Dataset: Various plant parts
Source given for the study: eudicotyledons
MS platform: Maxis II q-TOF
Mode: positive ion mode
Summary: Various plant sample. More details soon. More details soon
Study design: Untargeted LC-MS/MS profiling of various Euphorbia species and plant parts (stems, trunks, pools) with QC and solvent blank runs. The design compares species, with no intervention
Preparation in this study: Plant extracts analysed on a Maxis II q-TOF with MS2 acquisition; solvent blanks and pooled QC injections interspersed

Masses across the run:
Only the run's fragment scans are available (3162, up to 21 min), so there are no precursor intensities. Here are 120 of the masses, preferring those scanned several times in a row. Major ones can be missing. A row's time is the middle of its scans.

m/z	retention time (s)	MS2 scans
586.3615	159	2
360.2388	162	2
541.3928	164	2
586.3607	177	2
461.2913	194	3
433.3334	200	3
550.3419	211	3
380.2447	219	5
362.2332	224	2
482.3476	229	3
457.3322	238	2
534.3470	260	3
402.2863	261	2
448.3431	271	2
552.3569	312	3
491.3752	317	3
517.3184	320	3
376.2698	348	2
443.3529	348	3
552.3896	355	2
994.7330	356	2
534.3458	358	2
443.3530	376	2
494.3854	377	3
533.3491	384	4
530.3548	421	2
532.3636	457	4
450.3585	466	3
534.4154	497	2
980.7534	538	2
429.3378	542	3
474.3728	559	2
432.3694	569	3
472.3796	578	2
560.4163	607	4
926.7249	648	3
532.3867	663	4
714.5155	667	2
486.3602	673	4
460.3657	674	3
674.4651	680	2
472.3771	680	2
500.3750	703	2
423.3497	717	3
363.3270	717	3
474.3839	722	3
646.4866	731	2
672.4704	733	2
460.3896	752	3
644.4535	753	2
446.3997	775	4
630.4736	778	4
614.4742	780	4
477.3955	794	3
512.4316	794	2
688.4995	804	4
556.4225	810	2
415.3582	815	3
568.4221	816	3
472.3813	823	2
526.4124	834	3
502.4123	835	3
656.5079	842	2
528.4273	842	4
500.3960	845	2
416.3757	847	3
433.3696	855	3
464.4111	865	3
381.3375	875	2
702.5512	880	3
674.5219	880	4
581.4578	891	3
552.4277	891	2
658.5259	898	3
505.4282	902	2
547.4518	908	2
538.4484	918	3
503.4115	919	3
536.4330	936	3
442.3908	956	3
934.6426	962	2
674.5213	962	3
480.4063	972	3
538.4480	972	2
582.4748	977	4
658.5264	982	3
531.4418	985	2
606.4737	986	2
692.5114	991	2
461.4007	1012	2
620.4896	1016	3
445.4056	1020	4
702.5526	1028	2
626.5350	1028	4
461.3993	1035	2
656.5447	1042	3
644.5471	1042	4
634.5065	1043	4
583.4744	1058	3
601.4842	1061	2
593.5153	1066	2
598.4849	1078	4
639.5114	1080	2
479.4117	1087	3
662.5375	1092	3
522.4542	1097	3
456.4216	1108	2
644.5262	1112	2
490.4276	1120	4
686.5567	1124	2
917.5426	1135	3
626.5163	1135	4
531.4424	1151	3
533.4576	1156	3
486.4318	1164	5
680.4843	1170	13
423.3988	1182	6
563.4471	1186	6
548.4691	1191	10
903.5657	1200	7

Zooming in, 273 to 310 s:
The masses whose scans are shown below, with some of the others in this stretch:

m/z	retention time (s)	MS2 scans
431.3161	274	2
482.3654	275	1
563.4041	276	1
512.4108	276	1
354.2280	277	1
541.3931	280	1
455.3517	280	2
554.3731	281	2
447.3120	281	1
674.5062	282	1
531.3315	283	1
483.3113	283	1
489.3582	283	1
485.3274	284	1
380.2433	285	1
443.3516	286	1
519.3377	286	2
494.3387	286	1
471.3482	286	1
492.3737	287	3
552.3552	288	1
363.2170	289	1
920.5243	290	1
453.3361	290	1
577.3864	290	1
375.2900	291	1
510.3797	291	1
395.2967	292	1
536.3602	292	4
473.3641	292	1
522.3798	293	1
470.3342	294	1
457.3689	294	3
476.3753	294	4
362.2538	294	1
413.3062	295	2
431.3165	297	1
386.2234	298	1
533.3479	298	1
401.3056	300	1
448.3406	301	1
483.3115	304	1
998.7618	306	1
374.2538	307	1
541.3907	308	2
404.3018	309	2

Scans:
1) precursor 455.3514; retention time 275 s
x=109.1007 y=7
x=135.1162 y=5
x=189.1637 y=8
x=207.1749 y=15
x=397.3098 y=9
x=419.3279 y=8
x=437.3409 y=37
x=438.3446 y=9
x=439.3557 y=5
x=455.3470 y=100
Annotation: Formula candidates: C25H47N2O5+, score 0.30; C28H48NaO3+, score 0.11. Neutral losses: H2O to 437.3409.

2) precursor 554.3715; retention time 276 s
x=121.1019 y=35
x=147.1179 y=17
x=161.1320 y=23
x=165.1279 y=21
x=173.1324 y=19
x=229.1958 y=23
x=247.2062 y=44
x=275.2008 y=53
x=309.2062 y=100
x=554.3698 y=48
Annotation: Best ion formula, uncertain: C30H52NO8+. Confidence 0.84.
Assigned peaks:
- 165.1279 C11H17O+
- 173.1324 C13H17+
- 229.1958 C17H25+
- 247.2062 C17H27O+
- 275.2008 C18H27O2+
- 309.2062 C18H29O4+
- 554.3698 precursor

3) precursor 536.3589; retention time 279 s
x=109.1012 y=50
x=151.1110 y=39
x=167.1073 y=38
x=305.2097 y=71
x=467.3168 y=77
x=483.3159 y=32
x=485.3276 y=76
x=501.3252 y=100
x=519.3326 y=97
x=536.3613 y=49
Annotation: Likely formula C30H46O7 ([M+NH4]+, ion C30H50NO7+). Confidence 0.93.
Assigned peaks:
- 109.1012 C8H13+
- 167.1073 C10H15O2+
- 501.3252 C30H45O6+ loss of H2O + NH3
- 519.3326 C30H47O7+ loss of NH3
- 536.3613 precursor
Candidates for C30H46O7 [M+NH4]+, with the chance of each:
- Cucurbitacin F, CC(C)(O)C=CC(=O)C(C)(O)C1C(O)CC2(C)C3CC=C4C(CC(O)C(O)C4(C)C)C3(C)C(=O)CC12C (0.10)
- CC(C)(C=CCC(C(=O)O)C1C(O)CC2(C)C3=CC(=O)C4C(C)(C)C(O)CCC4(C)C3CCC12C)OO (0.04)
- something else (0.86)

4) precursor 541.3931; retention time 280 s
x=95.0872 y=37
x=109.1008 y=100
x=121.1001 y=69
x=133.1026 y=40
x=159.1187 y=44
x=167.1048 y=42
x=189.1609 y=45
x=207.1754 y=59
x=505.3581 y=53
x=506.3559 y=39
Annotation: Neutral losses: H2O + NH3 to 506.3559.

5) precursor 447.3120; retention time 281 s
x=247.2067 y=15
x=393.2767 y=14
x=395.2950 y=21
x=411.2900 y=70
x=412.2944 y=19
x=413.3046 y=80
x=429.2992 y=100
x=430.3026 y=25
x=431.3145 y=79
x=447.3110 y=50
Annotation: Ion formula C27H43O5+; adduct and structure open.

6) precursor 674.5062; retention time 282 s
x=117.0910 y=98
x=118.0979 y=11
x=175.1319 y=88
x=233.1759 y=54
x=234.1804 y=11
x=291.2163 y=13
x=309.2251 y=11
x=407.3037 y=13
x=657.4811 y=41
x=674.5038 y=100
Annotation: Tentatively PPG (11), CC(O)COC(C)COC(C)COC(C)COC(C)COC(C)COC(C)COC(C)COC(C)COC(C)COC(C)CO or a related isomer (C33H68O12, [M+NH4]+). Confidence 0.59. Likely class: Organooxygen compounds.
Assigned peaks:
- 117.0910 C6H13O2+
- 233.1759 C12H25O4+
- 291.2163 C15H31O5+
- 657.4811 C33H69O12+ loss of NH3
- 674.5038 precursor
Candidates for C33H68O12 [M+NH4]+, with the chance of each:
- PPG (11), CC(O)COC(C)COC(C)COC(C)COC(C)COC(C)COC(C)COC(C)COC(C)COC(C)COC(C)CO (0.35)
- something else (0.65)

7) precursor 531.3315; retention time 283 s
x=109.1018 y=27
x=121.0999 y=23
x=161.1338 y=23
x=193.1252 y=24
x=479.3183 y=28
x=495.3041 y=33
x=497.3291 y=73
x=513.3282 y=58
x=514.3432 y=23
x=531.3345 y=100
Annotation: Best ion formula, uncertain: C31H47O7+.

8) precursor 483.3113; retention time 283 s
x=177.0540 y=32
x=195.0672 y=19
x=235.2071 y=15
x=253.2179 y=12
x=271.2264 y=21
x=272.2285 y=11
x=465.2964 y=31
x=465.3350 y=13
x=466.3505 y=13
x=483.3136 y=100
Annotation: No confident match or formula.

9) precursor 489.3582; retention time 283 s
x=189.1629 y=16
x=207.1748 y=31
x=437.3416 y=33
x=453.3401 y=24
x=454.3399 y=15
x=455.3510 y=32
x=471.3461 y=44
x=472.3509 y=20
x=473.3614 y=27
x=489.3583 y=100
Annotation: Ion formula C30H49O5+; adduct and structure open. Confidence 0.91.
Assigned peaks:
- 207.1748 C14H23O+
- 453.3401 C30H45O3+ loss of 2 H2O
- 471.3461 C30H47O4+ loss of H2O
- 489.3583 precursor

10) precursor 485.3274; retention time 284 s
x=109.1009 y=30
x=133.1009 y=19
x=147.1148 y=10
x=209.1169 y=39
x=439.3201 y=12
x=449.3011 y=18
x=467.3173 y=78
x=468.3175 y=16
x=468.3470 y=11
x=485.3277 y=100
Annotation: Ion formula C30H45O5+; adduct and structure open. Confidence 0.97.
Assigned peaks:
- 109.1009 C8H13+
- 209.1169 C12H17O3+
- 439.3201 C29H43O3+ loss of CH2O2
- 467.3173 C30H43O4+ loss of H2O
- 485.3277 precursor

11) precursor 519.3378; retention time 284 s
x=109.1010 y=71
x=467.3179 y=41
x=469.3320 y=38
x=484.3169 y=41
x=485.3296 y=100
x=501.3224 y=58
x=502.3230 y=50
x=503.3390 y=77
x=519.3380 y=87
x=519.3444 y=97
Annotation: Small ions: 109.1010 C8H13+.

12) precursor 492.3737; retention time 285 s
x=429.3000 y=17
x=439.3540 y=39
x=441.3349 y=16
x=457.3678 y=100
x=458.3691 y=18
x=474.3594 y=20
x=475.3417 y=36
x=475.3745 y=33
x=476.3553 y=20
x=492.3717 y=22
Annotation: Unassigned.

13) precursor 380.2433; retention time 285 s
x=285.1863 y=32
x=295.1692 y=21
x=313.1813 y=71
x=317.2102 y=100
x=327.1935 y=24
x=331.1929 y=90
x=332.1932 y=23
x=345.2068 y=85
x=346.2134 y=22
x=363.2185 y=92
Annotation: Likely formula C21H30O5 ([M+NH4]+, ion C21H34NO5+). Confidence 0.99.
Assigned peaks:
- 285.1863 C19H25O2+
- 295.1692 C20H23O2+
- 313.1813 C20H25O3+
- 317.2102 C20H29O3+ loss of CH5NO2
- 331.1929 C20H27O4+
- 345.2068 C21H29O4+ loss of H2O + NH3
- 346.2134 C21H30O4+•
- 363.2185 C21H31O5+ loss of NH3

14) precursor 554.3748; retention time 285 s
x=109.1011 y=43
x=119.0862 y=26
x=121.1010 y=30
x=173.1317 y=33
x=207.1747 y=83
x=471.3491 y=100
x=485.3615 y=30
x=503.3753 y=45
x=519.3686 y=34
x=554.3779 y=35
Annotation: Formula candidates: C32H54NNaO3P+, score 0.08. Small ions: 119.0862 C9H11+, 109.1011 C8H13+.

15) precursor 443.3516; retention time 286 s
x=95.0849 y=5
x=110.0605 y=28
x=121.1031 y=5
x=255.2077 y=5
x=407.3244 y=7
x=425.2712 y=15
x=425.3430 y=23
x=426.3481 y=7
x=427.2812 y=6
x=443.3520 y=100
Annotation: Best ion formula, uncertain: C29H47O3+.

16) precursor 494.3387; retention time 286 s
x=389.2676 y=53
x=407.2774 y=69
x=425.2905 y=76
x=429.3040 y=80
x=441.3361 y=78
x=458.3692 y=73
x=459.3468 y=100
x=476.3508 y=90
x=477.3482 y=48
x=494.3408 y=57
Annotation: No confident match or formula.

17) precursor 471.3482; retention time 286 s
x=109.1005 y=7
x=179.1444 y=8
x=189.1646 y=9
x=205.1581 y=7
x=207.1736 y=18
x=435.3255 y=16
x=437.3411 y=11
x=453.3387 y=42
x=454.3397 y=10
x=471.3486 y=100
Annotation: Likely formula C30H46O4 ([M+H]+, ion C30H47O4+). Confidence 0.81.
Assigned peaks:
- 109.1005 C8H13+
- 179.1444 C12H19O+
- 189.1646 C14H21+
- 435.3255 C30H43O2+ loss of 2 H2O
- 453.3387 C30H45O3+ loss of H2O
- 471.3486 precursor

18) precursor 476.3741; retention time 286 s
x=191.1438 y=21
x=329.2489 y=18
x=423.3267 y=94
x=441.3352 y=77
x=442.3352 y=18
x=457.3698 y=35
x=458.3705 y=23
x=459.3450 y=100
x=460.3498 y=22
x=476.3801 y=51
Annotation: No confident match or formula.

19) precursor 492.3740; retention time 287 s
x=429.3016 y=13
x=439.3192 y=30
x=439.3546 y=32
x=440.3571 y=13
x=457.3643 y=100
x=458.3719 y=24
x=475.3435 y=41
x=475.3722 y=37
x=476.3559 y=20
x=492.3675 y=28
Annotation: No confident match or formula.

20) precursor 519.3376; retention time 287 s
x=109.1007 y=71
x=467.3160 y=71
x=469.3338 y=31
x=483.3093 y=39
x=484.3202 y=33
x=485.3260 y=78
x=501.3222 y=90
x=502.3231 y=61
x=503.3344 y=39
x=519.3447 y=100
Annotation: Not annotated.

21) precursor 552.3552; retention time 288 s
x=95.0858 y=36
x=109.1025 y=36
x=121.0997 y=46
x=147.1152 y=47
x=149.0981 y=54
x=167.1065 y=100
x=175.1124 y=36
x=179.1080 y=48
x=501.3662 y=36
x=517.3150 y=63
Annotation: Best ion formula, uncertain: C30H50NO8+.

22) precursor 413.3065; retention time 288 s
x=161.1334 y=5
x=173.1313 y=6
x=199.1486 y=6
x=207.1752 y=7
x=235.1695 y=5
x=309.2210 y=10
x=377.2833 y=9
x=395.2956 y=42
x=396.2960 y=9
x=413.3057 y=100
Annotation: Ion formula C27H41O3+; adduct and structure open. Confidence 0.98.
Assigned peaks:
- 199.1486 C15H19+
- 207.1752 C14H23O+
- 235.1695 C15H23O2+
- 309.2210 C22H29O+
- 377.2833 C27H37O+ loss of 2 H2O
- 395.2956 C27H39O2+ loss of H2O
- 413.3057 precursor

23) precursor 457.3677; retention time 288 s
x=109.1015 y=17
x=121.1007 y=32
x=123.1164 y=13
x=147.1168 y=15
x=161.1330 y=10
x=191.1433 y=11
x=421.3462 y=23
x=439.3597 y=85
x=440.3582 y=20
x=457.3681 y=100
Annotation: Ion formula C30H49O3+; adduct and structure open. Confidence 1.00.
Assigned peaks:
- 109.1015 C8H13+
- 191.1433 C13H19O+
- 421.3462 C30H45O+ loss of 2 H2O
- 439.3597 C30H47O2+ loss of H2O
- 457.3681 precursor

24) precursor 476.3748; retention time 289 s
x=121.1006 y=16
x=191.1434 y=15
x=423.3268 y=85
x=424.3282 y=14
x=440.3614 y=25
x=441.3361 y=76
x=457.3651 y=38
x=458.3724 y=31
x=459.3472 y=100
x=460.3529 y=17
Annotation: Likely formula C29H46O4 ([M+NH4]+, ion C29H50NO4+). Confidence 0.88.
Assigned peaks:
- 191.1434 C13H19O+
- 423.3268 C29H43O2+ loss of 2 H2O + NH3
- 441.3361 C29H45O3+ loss of H2O + NH3
- 459.3472 C29H47O4+ loss of NH3

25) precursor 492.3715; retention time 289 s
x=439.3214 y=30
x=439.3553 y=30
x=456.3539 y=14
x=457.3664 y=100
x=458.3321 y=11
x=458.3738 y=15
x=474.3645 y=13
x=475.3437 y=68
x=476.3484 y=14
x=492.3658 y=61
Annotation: Formula candidates: C28H51N3O2P+, score 0.11. Neutral losses: NH3 to 475.3437.

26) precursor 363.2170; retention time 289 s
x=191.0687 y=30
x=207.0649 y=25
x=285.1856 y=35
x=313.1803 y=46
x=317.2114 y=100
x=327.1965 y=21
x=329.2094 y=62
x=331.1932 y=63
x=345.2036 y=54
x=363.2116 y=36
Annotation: Comes out with scan 13, and together they fit one molecule, C21H30O5, as [M+NH4]+ there and [M+H]+ here. The ion is then C21H31O5+.
Assigned peaks:
- 207.0649 C11H11O4+
- 285.1856 C19H25O2+ loss of C2H6O3
- 313.1803 C20H25O3+
- 317.2114 C20H29O3+ loss of CH2O2
- 327.1965 C21H27O3+ loss of 2 H2O
- 331.1932 C20H27O4+ loss of CH4O

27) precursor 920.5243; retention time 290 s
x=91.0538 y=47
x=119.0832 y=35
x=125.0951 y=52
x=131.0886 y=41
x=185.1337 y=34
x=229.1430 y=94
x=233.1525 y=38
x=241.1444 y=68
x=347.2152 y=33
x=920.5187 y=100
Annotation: Unknown.

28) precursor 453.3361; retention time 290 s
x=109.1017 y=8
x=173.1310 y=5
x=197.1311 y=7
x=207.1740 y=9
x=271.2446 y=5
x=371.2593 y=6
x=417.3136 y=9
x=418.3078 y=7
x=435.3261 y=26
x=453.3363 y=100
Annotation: Ion formula C30H45O3+; adduct and structure open.

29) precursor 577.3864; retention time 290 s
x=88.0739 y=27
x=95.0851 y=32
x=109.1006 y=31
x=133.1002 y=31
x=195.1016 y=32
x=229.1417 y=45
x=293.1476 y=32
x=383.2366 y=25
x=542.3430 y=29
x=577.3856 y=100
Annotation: Ion formula C32H53N2O7+; adduct and structure open. This ion alone may not settle the call.

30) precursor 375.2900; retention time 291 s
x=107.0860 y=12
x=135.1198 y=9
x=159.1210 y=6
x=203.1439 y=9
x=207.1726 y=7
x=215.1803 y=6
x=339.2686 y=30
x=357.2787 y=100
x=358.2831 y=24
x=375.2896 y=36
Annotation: Ion formula C24H39O3+; adduct and structure open. Confidence 1.00.
Assigned peaks:
- 107.0860 C8H11+
- 203.1439 C14H19O+
- 215.1803 C16H23+
- 339.2686 C24H35O+ loss of 2 H2O
- 357.2787 C24H37O2+ loss of H2O
- 375.2896 precursor

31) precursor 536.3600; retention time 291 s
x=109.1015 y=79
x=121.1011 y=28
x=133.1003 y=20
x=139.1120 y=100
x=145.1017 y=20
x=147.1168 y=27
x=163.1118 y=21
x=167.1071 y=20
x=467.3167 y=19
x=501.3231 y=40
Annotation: Likely formula C30H46O7 ([M+NH4]+, ion C30H50NO7+). Confidence 0.98.
Assigned peaks:
- 109.1015 C8H13+
- 139.1120 C9H15O+
- 145.1017 C11H13+
- 163.1118 C11H15O+
- 167.1071 C10H15O2+
- 501.3231 C30H45O6+ loss of H2O + NH3

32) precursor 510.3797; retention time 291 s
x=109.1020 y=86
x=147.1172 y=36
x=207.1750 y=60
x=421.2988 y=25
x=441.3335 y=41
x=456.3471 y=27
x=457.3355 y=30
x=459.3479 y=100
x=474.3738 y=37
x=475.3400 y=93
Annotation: Best ion formula, uncertain: C29H52NO6+.

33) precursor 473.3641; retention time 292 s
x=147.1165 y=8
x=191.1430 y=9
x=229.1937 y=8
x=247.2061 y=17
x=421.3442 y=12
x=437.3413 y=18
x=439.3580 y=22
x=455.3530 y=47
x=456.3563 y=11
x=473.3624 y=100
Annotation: Ion formula C30H49O4+; adduct and structure open. Confidence 1.00. Likely class: Prenol lipids.
Assigned peaks:
- 191.1430 C13H19O+
- 247.2061 C17H27O+
- 437.3413 C30H45O2+ loss of 2 H2O
- 455.3530 C30H47O3+ loss of H2O
- 473.3624 precursor

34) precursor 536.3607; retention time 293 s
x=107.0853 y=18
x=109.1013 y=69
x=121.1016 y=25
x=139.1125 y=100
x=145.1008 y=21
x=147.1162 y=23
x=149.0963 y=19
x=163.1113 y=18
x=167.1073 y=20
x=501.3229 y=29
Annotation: Likely formula C30H46O7 ([M+NH4]+, ion C30H50NO7+). Confidence 0.99.
Assigned peaks:
- 107.0853 C8H11+
- 109.1013 C8H13+
- 139.1125 C9H15O+
- 145.1008 C11H13+
- 149.0963 C10H13O+
- 163.1113 C11H15O+
- 167.1073 C10H15O2+
- 501.3229 C30H45O6+ loss of H2O + NH3

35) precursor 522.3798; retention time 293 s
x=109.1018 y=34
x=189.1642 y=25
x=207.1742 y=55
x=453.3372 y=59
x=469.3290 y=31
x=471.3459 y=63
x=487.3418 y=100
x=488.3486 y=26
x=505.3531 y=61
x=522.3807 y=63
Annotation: Likely formula C30H48O6 ([M+NH4]+, ion C30H52NO6+). Confidence 0.93.
Assigned peaks:
- 109.1018 C8H13+
- 189.1642 C14H21+
- 207.1742 C14H23O+
- 487.3418 C30H47O5+ loss of H2O + NH3
- 488.3486 C30H48O5+•
- 505.3531 C30H49O6+ loss of NH3
- 522.3807 precursor

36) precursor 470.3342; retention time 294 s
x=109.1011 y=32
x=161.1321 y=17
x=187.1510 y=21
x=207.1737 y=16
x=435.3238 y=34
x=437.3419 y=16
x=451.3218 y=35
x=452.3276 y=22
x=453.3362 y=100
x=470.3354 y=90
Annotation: Small ions: 109.1011 C8H13+.

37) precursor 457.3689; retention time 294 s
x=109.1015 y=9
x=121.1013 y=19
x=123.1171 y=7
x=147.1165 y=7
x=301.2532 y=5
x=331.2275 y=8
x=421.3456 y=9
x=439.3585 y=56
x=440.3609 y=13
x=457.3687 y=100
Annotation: Ion formula C30H49O3+; adduct and structure open. Confidence 1.00.
Assigned peaks:
- 109.1015 C8H13+
- 301.2532 C21H33O+
- 331.2275 C21H31O3+
- 421.3456 C30H45O+ loss of 2 H2O
- 439.3585 C30H47O2+ loss of H2O
- 457.3687 precursor

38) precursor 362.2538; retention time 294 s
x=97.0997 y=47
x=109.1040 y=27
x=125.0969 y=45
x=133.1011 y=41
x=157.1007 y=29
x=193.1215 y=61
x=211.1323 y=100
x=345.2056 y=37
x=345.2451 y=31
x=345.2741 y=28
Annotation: Small ions: 125.0969 C8H13O+.

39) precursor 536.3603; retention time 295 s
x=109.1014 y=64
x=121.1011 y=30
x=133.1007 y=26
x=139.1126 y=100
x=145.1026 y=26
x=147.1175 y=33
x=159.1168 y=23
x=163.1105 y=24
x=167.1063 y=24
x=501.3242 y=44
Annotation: Likely formula C30H46O7 ([M+NH4]+, ion C30H50NO7+). Confidence 0.97.
Assigned peaks:
- 109.1014 C8H13+
- 139.1126 C9H15O+
- 145.1026 C11H13+
- 167.1063 C10H15O2+
- 501.3242 C30H45O6+ loss of H2O + NH3

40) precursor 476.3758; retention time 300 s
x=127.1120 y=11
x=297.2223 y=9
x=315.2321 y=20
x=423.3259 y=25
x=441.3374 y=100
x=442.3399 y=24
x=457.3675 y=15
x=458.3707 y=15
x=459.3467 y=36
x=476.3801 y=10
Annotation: Likely formula C29H46O4 ([M+NH4]+, ion C29H50NO4+). Confidence 0.88.
Assigned peaks:
- 127.1120 C8H15O+
- 315.2321 C21H31O2+
- 423.3259 C29H43O2+ loss of 2 H2O + NH3
- 441.3374 C29H45O3+ loss of H2O + NH3
- 459.3467 C29H47O4+ loss of NH3
- 476.3801 precursor

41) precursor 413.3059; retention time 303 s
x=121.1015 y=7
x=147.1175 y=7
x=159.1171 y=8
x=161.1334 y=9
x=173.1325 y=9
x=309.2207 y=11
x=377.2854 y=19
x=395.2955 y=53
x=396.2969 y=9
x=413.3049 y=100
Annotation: Ion formula C27H41O3+; adduct and structure open. Confidence 0.98.
Assigned peaks:
- 173.1325 C13H17+
- 309.2207 C22H29O+
- 377.2854 C27H37O+ loss of 2 H2O
- 395.2955 C27H39O2+ loss of H2O
- 413.3049 precursor

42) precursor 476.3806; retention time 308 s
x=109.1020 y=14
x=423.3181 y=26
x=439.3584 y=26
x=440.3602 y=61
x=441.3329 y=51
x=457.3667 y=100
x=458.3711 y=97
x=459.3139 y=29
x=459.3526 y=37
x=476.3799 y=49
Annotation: Formula candidates: C26H51N3NaO3+, score 0.17. Neutral losses: H2O to 458.3711, 2 H2O to 440.3602. Small ions: 109.1020 C8H13+.

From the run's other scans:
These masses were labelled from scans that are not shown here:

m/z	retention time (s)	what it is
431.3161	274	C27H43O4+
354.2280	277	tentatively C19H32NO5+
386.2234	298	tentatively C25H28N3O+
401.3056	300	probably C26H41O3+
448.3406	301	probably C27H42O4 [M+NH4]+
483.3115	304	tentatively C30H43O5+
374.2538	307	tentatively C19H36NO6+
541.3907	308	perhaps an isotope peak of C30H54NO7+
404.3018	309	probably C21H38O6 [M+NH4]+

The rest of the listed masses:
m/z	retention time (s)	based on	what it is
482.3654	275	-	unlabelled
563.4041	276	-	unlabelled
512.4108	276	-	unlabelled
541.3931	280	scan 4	unlabelled
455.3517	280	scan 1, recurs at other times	unlabelled (perhaps background, or a peak's tail)
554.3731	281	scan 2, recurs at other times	tentatively C30H52NO8+ (perhaps background, or a peak's tail)
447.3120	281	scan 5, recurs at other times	probably C27H43O5+ (perhaps background, or a peak's tail)
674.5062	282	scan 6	tentatively PPG (11) or an isomer, C33H68O12 [M+NH4]+, usually a lab contaminant
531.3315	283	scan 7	tentatively C31H47O7+
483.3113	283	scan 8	unlabelled
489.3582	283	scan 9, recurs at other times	C30H49O5+ (perhaps background, or a peak's tail)
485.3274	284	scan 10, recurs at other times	C30H45O5+ (perhaps background, or a peak's tail)
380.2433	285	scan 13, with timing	probably [M+NH4]+ of the molecule that gives 363.2170 (C21H30O5)
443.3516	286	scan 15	tentatively C29H47O3+
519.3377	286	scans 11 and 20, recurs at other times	unlabelled (perhaps background, or a peak's tail)
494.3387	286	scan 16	unlabelled
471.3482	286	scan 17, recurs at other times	probably C30H46O4 [M+H]+ (perhaps background, or a peak's tail)
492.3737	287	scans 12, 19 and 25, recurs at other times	unlabelled (perhaps background, or a peak's tail)
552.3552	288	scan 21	tentatively C30H50NO8+
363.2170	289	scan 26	probably C21H30O5 [M+H]+
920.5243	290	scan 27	unlabelled
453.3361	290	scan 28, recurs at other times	probably C30H45O3+ (perhaps background, or a peak's tail)
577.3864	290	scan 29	probably C32H53N2O7+
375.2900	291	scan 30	C24H39O3+
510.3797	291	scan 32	tentatively C29H52NO6+
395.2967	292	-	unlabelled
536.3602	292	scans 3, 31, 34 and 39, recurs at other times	probably C30H46O7 [M+NH4]+ (perhaps background, or a peak's tail)
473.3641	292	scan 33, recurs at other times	C30H49O4+ (perhaps background, or a peak's tail)
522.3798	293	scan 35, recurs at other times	probably C30H48O6 [M+NH4]+ (perhaps background, or a peak's tail)
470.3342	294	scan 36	unlabelled
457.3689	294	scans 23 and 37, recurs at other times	C30H49O3+ (perhaps background, or a peak's tail)
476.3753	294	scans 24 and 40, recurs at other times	probably C29H46O4 [M+NH4]+ (perhaps background, or a peak's tail)
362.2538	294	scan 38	unlabelled
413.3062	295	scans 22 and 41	C27H41O3+
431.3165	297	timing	probably [M+H]+ of the molecule that gives 448.3406 (C27H42O4)
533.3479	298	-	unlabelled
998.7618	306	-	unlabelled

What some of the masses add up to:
- At 289 s, 2 masses probably come from one molecule, C21H30O5: 363.2170 [M+H]+ and 380.2433 [M+NH4]+.
- At 301 s, 2 masses probably come from one molecule, C27H42O4: 448.3406 [M+NH4]+ and 431.3165 [M+H]+.